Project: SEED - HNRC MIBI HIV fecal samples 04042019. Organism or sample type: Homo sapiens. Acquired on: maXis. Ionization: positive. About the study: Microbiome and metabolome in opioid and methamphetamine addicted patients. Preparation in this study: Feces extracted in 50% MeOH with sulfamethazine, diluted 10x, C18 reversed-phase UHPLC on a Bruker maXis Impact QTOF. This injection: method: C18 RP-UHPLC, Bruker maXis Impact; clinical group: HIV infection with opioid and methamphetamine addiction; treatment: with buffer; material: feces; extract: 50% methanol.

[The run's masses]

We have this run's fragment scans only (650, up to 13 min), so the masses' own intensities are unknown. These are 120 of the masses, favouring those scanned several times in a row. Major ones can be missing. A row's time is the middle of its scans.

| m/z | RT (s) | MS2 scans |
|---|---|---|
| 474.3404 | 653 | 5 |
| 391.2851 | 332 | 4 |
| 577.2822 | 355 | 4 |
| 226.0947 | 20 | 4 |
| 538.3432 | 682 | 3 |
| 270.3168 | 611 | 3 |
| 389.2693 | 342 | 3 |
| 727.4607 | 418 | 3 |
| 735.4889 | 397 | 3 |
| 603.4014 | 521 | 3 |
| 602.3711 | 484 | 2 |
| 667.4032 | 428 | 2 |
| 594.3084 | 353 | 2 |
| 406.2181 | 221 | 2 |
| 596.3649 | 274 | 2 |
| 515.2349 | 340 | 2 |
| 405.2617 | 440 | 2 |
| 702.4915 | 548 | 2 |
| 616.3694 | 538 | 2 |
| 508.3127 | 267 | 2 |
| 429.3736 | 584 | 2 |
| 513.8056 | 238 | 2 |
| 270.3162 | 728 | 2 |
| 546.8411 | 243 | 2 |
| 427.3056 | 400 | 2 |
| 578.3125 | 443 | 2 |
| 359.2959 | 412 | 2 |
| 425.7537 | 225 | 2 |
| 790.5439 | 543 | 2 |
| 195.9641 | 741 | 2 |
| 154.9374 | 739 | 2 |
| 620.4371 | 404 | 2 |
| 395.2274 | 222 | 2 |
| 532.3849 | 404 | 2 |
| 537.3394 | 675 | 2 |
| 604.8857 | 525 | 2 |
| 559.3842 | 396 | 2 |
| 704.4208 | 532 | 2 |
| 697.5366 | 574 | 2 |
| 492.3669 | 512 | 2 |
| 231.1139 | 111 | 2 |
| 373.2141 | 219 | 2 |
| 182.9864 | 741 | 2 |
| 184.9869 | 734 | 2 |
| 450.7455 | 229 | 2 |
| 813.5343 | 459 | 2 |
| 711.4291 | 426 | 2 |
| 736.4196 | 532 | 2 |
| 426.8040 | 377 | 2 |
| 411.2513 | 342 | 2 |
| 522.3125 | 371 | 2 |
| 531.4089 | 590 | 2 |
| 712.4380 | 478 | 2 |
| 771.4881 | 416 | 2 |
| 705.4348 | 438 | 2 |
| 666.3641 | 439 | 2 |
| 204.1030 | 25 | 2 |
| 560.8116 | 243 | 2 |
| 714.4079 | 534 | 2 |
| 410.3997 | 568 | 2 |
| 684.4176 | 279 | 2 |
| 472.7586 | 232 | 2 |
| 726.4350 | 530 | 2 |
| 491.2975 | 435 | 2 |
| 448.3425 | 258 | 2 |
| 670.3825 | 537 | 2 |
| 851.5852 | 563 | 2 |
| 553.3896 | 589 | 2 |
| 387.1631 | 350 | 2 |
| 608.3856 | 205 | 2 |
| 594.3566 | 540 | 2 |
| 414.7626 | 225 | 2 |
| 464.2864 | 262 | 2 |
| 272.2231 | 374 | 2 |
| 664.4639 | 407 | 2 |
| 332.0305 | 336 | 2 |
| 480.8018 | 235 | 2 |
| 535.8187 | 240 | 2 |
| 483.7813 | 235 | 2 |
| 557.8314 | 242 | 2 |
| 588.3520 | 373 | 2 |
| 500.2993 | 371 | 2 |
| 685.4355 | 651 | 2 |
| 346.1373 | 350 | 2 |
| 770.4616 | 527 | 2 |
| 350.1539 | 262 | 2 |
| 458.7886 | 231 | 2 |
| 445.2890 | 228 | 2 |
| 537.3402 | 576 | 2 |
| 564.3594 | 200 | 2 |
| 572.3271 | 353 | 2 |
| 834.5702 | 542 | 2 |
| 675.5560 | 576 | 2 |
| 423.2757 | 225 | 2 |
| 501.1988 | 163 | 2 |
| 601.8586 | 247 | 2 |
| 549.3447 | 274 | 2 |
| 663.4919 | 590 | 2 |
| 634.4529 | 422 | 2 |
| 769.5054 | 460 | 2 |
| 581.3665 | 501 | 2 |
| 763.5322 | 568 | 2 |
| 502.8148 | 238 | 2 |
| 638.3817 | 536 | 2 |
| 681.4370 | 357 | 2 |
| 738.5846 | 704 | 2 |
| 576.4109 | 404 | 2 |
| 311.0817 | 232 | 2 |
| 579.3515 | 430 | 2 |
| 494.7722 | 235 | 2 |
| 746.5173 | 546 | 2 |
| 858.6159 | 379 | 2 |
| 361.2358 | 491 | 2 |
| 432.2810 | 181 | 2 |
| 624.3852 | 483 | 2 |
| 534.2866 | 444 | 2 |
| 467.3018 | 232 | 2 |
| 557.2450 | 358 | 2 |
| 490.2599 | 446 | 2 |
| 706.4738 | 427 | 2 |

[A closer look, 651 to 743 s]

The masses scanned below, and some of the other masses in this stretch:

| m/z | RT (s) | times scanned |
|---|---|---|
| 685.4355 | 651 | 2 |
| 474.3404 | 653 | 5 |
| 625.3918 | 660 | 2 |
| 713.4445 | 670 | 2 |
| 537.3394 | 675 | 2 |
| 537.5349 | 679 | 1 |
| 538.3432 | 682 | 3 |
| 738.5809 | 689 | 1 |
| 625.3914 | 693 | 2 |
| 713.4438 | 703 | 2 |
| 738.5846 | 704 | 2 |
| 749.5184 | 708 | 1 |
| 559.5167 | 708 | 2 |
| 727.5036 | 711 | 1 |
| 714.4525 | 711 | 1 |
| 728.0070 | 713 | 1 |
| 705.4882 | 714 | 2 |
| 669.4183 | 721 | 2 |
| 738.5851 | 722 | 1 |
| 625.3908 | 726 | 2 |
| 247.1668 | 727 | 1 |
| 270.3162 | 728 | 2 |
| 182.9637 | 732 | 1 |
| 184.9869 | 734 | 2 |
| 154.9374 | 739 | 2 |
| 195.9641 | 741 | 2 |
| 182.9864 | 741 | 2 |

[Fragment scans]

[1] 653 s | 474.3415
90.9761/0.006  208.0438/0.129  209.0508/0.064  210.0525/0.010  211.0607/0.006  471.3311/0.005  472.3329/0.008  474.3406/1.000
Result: Ranked ion formulas (unconfirmed): C23H49NNaO7+, score 0.12.

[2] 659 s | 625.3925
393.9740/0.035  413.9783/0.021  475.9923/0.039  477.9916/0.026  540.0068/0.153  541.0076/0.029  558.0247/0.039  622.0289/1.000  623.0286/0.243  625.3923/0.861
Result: Ion formula C32H58NaO10+; adduct and structure open. This ion alone may not settle the call. Much of the strong signal is not assigned to this ion.

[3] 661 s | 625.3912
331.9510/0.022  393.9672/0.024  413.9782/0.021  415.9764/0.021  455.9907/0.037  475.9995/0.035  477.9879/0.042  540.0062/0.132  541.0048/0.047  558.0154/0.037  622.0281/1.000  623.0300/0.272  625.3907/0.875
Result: Ion formula C32H58NaO10+; adduct and structure open. This ion alone may not settle the call. Much of the strong signal is not assigned to this ion.

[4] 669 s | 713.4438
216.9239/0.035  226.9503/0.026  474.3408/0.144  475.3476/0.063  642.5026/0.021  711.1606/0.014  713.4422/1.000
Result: Best ion formula, uncertain: C36H66NaO12+. This ion alone may not settle the call.

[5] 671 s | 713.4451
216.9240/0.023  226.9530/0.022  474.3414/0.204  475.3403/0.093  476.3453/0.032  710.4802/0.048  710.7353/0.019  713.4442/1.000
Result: Ion formula C36H66NaO12+; adduct and structure open. This ion alone may not settle the call.

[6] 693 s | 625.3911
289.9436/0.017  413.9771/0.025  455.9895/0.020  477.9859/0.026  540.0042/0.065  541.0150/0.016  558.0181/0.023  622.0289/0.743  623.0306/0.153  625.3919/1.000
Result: Ion formula C32H58NaO10+; adduct and structure open. This ion alone may not settle the call.

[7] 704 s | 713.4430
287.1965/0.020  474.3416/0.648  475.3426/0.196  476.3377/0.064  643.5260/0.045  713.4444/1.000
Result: Best ion formula, uncertain: C36H66NaO12+. This ion alone may not settle the call.

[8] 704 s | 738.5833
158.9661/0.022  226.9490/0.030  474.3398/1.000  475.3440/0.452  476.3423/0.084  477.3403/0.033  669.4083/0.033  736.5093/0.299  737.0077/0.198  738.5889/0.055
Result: Ranked ion formulas (unconfirmed): C50H76NO3+, score 0.09.

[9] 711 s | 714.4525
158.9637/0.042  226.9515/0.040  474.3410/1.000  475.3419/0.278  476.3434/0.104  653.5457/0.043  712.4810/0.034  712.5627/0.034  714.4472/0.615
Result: Ranked ion formulas (unconfirmed): C36H69NNaO9S+, score 0.08.

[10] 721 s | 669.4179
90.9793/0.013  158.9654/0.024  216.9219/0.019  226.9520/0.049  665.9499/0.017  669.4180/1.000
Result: Ion formula C34H62NaO11+; adduct and structure open. This ion alone may not settle the call.

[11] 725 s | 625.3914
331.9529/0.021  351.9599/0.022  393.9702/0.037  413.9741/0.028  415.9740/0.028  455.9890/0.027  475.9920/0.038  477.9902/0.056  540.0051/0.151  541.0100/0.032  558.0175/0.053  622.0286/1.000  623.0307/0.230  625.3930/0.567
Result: Ion formula C32H58NaO10+; adduct and structure open. This ion alone may not settle the call. Much of the strong signal is not assigned to this ion.

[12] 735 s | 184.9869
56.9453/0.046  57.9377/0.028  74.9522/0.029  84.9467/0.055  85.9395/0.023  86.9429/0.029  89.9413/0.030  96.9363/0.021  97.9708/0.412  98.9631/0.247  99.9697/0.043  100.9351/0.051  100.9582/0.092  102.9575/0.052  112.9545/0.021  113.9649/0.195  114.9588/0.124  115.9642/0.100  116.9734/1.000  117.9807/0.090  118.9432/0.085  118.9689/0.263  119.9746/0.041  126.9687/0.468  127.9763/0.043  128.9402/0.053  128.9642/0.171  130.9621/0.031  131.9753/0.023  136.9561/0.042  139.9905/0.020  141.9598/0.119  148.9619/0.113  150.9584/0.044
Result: Reads as inorganic or metal-containing ion.

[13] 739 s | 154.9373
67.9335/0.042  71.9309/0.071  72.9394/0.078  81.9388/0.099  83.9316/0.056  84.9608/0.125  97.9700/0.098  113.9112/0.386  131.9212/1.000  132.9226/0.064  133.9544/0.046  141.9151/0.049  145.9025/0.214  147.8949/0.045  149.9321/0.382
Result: Reads as inorganic or metal-containing ion.

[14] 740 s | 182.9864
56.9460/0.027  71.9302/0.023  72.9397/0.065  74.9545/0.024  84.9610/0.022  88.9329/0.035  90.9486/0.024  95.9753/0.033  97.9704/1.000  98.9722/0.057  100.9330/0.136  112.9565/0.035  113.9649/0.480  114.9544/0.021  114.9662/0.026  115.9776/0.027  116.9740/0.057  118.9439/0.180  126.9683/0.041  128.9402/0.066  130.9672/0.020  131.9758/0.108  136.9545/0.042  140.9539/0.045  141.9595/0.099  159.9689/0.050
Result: Reads as inorganic or metal-containing ion.

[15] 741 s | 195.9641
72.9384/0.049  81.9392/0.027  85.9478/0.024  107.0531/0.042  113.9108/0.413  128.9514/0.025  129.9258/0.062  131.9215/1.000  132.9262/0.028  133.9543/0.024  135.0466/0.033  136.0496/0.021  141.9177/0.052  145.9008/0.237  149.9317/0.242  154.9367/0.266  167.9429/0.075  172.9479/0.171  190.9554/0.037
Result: Reads as inorganic or metal-containing ion.

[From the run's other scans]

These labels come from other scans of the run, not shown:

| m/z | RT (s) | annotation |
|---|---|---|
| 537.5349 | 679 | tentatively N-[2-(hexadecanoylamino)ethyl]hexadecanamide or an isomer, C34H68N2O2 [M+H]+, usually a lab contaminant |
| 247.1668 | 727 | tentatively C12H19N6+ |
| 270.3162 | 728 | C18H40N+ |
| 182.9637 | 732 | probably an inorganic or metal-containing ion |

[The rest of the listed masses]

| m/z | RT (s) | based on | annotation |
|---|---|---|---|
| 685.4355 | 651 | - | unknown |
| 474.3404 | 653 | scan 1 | unknown |
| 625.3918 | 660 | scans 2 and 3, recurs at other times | probably C32H58NaO10+ (the spectrum may be mixed) (perhaps background, or a peak's tail) |
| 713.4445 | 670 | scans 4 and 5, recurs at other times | tentatively C36H66NaO12+ (perhaps background, or a peak's tail) |
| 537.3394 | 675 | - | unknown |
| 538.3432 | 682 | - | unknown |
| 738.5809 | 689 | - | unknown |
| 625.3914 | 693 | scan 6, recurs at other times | probably C32H58NaO10+ (perhaps background, or a peak's tail) |
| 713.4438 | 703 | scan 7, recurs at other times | tentatively C36H66NaO12+ (perhaps background, or a peak's tail) |
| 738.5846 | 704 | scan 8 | unknown |
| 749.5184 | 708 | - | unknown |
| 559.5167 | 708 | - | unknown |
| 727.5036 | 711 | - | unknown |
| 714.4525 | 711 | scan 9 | unknown |
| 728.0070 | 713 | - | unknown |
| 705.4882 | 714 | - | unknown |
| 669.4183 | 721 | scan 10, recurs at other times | probably C34H62NaO11+ (perhaps background, or a peak's tail) |
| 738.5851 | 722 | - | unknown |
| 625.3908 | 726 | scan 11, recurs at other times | probably C32H58NaO10+ (the spectrum may be mixed) (perhaps background, or a peak's tail) |
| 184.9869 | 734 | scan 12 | probably an inorganic or metal-containing ion |
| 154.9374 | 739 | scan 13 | probably an inorganic or metal-containing ion |
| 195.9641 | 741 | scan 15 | probably an inorganic or metal-containing ion |
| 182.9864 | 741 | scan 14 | probably an inorganic or metal-containing ion |